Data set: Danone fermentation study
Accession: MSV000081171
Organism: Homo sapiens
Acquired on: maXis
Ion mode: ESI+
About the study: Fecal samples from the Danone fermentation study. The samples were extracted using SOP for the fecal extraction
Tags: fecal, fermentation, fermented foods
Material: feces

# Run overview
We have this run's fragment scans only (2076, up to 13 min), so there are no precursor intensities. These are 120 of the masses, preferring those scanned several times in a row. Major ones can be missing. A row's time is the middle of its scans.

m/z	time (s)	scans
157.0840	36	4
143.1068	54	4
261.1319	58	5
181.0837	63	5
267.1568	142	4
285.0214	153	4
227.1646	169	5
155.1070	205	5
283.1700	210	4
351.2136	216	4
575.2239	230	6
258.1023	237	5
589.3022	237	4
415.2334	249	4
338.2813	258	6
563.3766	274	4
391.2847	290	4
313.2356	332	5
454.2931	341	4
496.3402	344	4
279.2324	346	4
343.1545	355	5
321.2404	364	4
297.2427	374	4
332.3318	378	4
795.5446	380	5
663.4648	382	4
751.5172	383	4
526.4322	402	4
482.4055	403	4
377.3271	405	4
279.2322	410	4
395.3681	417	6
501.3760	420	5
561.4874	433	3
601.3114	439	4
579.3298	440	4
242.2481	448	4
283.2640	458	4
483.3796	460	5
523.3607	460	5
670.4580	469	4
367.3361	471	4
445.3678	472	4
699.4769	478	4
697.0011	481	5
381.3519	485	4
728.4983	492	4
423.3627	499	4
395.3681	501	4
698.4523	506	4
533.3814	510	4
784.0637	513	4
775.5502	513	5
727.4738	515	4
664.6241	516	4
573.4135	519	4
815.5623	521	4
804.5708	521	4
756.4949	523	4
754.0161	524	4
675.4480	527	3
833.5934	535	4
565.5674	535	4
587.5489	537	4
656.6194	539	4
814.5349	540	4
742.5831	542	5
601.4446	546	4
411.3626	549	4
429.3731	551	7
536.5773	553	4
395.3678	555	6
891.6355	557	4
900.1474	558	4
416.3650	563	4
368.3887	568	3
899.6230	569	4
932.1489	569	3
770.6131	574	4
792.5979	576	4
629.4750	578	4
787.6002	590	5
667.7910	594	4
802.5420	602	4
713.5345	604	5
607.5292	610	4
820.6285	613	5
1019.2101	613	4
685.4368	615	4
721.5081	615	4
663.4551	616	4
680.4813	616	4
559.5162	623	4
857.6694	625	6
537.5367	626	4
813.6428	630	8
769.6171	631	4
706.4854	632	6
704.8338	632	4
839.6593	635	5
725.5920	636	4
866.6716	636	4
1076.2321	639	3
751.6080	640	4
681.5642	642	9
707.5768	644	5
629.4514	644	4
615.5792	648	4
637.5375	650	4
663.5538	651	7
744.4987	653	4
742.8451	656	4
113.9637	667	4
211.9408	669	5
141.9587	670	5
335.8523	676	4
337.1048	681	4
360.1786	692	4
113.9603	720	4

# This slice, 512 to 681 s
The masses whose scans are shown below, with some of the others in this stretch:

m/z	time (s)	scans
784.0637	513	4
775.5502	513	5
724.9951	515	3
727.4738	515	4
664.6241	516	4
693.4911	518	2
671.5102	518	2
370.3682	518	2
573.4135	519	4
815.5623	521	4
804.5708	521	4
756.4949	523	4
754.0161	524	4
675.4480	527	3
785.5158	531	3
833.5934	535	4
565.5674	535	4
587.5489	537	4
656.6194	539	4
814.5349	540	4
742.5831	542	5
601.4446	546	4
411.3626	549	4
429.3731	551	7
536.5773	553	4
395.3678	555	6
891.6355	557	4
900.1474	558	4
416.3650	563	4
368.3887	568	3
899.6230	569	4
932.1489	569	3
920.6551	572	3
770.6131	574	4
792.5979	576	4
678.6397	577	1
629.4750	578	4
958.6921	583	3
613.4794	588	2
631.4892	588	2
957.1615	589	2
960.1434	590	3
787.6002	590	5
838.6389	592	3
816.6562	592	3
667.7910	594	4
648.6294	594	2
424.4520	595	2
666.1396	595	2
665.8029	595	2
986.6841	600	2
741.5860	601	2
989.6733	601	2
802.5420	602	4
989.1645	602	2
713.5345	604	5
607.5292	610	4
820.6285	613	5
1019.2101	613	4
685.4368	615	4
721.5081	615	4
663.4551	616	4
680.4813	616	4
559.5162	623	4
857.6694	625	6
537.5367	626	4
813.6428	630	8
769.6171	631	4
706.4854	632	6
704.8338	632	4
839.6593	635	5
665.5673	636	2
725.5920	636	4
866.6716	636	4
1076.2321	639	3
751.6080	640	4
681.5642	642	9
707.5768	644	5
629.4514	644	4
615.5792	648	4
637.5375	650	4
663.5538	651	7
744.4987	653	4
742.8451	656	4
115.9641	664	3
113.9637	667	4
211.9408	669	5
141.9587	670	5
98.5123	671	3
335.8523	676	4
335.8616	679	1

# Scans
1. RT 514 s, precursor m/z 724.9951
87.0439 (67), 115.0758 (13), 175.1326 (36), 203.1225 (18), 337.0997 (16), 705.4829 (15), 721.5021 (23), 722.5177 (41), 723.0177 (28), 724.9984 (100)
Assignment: Fragments with one fitting formula: 115.0758 C6H11O2+, 87.0439 C4H7O2+.

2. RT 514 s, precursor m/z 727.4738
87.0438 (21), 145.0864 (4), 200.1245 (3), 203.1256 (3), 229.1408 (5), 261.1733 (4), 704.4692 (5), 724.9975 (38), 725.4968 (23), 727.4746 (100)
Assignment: Fragments with one fitting formula: 145.0864 C7H13O3+, 87.0438 C4H7O2+.

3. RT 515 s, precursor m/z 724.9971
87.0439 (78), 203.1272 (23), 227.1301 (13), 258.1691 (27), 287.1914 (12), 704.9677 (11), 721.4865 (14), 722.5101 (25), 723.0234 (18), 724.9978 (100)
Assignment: Fragments with one fitting formula: 87.0439 C4H7O2+.

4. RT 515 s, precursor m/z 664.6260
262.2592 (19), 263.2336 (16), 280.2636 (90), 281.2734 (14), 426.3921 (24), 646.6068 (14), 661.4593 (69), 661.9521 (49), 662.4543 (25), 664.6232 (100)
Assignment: Ion formula probably C42H82NO4+.

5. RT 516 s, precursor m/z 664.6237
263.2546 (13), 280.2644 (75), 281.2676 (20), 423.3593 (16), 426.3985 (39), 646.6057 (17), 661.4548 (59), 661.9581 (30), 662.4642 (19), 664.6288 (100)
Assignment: Not annotated.

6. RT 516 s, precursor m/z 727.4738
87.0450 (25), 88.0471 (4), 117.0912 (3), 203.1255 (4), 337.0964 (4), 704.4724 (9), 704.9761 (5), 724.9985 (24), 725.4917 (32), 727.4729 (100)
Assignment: Fragments with one fitting formula: 117.0912 C6H13O2+.

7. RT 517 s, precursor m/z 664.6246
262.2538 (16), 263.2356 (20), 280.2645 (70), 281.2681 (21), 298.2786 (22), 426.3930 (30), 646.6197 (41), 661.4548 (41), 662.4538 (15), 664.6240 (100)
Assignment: Ion C42H82NO4+, likely [M+H]+ of C42H81NO4; structure open.

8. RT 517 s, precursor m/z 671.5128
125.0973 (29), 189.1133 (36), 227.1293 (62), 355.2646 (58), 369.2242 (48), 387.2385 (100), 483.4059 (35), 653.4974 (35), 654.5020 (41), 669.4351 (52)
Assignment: Not annotated.

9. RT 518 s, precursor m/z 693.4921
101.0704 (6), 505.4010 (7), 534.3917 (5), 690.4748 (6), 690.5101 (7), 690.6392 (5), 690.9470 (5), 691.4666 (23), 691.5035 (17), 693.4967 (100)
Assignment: Fragments with one fitting formula: 101.0704 C4H9N2O+.

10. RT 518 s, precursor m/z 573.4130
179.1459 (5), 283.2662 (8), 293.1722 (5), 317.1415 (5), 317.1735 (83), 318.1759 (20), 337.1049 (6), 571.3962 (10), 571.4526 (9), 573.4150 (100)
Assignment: Ion formula probably C35H57O6+. This scan alone may not settle the call.
Peak assignments: 317.1735 C19H25O4+; 573.4150 precursor

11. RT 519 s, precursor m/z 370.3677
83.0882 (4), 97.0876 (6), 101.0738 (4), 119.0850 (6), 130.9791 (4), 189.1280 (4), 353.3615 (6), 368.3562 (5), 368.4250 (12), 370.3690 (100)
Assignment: Ion formula probably C23H48NO2+.

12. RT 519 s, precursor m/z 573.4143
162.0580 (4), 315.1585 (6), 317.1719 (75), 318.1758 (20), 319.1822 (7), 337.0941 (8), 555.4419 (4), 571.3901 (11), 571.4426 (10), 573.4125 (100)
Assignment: Ion formula probably C35H57O6+. This scan alone may not settle the call.

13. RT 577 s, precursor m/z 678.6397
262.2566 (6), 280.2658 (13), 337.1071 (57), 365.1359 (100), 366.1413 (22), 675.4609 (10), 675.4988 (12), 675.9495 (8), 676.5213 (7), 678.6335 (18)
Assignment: Ion formula probably C43H84NO4+.

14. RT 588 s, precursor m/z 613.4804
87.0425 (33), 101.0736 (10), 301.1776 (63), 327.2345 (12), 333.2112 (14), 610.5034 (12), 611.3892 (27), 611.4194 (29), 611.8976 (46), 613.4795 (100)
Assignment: Ion formula probably C39H65O5+. This scan alone may not settle the call.

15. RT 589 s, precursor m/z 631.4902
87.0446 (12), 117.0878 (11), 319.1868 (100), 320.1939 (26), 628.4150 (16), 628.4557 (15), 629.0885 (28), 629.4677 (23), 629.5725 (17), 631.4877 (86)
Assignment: Fragments with one fitting formula: 87.0446 C4H7O2+.

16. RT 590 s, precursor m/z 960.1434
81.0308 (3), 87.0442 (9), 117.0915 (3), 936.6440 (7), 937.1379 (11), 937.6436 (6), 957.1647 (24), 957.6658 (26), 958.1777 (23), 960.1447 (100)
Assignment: Fragments with one fitting formula: 117.0915 C6H13O2+, 87.0442 C4H7O2+.

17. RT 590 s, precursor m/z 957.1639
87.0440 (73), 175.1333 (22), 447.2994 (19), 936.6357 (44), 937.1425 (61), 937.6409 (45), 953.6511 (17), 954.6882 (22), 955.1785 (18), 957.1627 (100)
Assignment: Fragments with one fitting formula: 87.0440 C4H7O2+.

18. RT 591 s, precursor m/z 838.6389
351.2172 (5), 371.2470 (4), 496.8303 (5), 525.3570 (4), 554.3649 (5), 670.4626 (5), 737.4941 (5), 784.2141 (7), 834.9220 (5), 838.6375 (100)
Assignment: Ion formula probably C46H89NNaO10+. Another ion of the same compound would help confirm this.

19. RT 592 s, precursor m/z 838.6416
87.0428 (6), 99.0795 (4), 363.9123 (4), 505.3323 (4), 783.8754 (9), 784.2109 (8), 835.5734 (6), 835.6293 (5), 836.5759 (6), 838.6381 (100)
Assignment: Ion formula probably C46H89NNaO10+. Another ion of the same compound would help confirm this.

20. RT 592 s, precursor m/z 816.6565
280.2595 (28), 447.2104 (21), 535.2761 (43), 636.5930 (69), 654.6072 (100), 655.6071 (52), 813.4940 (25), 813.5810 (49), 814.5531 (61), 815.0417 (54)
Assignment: Ion formula probably C46H90NO10+.

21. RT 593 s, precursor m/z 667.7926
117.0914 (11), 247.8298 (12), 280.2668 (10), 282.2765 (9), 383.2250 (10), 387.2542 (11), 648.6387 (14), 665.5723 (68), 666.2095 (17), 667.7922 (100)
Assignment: Likely inorganic or metal-containing ion. This scan alone may not settle the call.

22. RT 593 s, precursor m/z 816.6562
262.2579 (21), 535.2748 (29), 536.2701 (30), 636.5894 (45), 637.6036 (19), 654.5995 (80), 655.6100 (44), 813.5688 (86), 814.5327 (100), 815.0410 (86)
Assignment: Ion formula probably C46H90NO10+.

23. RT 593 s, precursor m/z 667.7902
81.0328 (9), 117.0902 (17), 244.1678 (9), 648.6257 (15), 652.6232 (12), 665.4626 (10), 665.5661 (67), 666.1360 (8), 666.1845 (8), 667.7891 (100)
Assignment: Likely inorganic or metal-containing ion. This scan alone may not settle the call.

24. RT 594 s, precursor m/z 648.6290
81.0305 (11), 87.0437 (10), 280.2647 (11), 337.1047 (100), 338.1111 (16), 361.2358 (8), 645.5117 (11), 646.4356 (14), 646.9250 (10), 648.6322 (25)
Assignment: Ion formula probably C42H82NO3+.

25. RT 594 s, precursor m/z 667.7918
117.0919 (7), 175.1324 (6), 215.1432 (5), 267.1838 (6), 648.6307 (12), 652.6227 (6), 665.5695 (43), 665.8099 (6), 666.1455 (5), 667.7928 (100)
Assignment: Likely inorganic or metal-containing ion. This scan alone may not settle the call.

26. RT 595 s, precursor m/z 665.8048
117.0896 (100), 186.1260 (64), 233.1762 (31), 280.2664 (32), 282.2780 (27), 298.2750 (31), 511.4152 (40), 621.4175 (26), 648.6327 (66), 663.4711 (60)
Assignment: Likely inorganic or metal-containing ion. This scan alone may not settle the call.

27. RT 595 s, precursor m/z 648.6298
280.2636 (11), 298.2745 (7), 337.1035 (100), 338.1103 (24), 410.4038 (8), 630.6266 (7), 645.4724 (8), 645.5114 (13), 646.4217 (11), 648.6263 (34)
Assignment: Ion formula probably C42H82NO3+.

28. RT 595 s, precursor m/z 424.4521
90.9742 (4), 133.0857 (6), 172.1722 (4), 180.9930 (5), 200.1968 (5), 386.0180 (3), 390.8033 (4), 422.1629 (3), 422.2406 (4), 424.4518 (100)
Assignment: Ion formula probably C28H58NO+. This scan alone may not settle the call.

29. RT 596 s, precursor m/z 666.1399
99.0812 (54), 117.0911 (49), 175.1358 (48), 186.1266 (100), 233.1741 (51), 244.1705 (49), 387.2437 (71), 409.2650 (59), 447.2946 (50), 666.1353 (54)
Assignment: Likely inorganic or metal-containing ion. This scan alone may not settle the call.

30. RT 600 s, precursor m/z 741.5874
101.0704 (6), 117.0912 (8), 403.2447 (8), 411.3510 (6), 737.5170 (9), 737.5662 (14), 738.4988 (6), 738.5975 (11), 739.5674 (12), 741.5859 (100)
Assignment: Fragments with one fitting formula: 117.0912 C6H13O2+, 101.0704 C4H9N2O+.

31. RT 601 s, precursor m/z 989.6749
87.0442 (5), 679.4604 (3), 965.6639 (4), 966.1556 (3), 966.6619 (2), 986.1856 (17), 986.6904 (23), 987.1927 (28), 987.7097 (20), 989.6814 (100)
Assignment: Fragments with one fitting formula: 87.0442 C4H7O2+.

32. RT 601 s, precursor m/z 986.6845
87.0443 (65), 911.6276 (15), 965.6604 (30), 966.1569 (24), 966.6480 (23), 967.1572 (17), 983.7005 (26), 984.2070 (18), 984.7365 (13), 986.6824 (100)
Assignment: Fragments with one fitting formula: 87.0443 C4H7O2+.

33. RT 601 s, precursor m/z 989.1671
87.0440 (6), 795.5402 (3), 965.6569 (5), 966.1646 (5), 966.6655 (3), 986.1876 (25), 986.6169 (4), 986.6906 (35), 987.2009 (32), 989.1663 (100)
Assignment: Fragments with one fitting formula: 87.0440 C4H7O2+.

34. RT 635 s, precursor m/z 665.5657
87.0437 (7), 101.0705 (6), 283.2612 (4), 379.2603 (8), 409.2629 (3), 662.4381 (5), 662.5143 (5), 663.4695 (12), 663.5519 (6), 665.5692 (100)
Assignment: Fragments with one fitting formula: 101.0705 C4H9N2O+, 87.0437 C4H7O2+.

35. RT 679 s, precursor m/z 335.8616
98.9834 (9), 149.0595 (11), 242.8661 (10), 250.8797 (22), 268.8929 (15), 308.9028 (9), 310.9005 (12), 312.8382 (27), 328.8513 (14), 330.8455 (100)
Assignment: Likely inorganic or metal-containing ion.

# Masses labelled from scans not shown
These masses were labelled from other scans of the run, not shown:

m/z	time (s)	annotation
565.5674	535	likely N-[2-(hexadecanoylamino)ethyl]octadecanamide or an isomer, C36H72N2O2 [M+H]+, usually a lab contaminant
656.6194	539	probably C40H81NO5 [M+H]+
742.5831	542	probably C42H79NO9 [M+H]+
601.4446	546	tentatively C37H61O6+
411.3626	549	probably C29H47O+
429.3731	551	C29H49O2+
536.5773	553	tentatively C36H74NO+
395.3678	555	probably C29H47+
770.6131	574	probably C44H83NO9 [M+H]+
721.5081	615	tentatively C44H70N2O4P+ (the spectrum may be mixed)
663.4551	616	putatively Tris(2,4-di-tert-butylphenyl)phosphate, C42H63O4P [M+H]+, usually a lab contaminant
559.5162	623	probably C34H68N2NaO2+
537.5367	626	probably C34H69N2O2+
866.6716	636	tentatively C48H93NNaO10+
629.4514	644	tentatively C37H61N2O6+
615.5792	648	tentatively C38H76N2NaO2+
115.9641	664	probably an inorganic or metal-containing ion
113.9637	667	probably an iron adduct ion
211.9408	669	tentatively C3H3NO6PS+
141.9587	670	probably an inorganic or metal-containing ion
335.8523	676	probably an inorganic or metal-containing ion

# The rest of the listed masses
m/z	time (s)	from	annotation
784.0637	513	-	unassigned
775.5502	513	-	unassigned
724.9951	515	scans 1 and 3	unassigned
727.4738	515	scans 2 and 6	unassigned
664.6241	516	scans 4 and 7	probably C42H81NO4 [M+H]+
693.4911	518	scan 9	unassigned
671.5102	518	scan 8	unassigned
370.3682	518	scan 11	tentatively C23H48NO2+
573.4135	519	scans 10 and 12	tentatively C35H57O6+
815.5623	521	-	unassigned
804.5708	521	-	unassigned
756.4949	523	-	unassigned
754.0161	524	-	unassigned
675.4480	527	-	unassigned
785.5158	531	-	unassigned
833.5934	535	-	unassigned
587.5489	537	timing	probably [M+Na]+ of the molecule that gives 565.5674 (likely N-[2-(hexadecanoylamino)ethyl]octadecanamide or an isomer), usually a lab contaminant
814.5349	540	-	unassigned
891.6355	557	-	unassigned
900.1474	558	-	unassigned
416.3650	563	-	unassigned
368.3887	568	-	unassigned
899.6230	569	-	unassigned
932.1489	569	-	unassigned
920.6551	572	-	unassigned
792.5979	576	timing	probably [M+Na]+ of the molecule that gives 770.6131 (C44H83NO9)
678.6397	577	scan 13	tentatively C43H84NO4+
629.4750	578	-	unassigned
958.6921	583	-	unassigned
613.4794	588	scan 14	tentatively C39H65O5+
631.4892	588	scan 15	unassigned
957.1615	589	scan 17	unassigned
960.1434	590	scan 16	unassigned
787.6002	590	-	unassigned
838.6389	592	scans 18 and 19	tentatively C46H89NNaO10+
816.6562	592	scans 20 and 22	tentatively C46H90NO10+
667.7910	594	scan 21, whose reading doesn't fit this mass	unassigned
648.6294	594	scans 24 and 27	tentatively C42H82NO3+
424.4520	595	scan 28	tentatively C28H58NO+
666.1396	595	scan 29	probably an inorganic or metal-containing ion
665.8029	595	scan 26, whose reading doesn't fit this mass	unassigned
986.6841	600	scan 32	unassigned
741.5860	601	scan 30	unassigned
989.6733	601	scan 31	unassigned
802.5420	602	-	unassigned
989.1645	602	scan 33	unassigned
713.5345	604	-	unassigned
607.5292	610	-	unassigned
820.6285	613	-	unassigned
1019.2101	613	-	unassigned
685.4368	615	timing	probably [M+Na]+ of the molecule that gives 663.4551 (putatively Tris(2,4-di-tert-butylphenyl)phosphate), usually a lab contaminant
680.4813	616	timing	probably [M+NH4]+ of the molecule that gives 663.4551 (putatively Tris(2,4-di-tert-butylphenyl)phosphate), usually a lab contaminant
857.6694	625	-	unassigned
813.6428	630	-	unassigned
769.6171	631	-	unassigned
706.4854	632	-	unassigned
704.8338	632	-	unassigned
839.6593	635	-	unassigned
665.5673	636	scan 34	unassigned
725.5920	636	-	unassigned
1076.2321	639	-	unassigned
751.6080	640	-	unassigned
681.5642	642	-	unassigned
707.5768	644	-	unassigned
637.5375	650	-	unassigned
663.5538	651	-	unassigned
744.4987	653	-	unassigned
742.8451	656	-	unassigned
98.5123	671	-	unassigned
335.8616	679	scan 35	probably an inorganic or metal-containing ion

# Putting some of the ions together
- At 535 s, 2 masses probably come from one molecule, likely N-[2-(hexadecanoylamino)ethyl]octadecanamide or an isomer (C36H72N2O2), usually a lab contaminant: 565.5674 [M+H]+ and 587.5489 [M+Na]+.
- At 574 s, 2 masses probably come from one molecule, C44H83NO9: 770.6131 [M+H]+ and 792.5979 [M+Na]+.
- At 616 s, 3 masses probably come from one molecule, putatively Tris(2,4-di-tert-butylphenyl)phosphate (C42H63O4P), usually a lab contaminant: 663.4551 [M+H]+, 685.4368 [M+Na]+ and 680.4813 [M+NH4]+.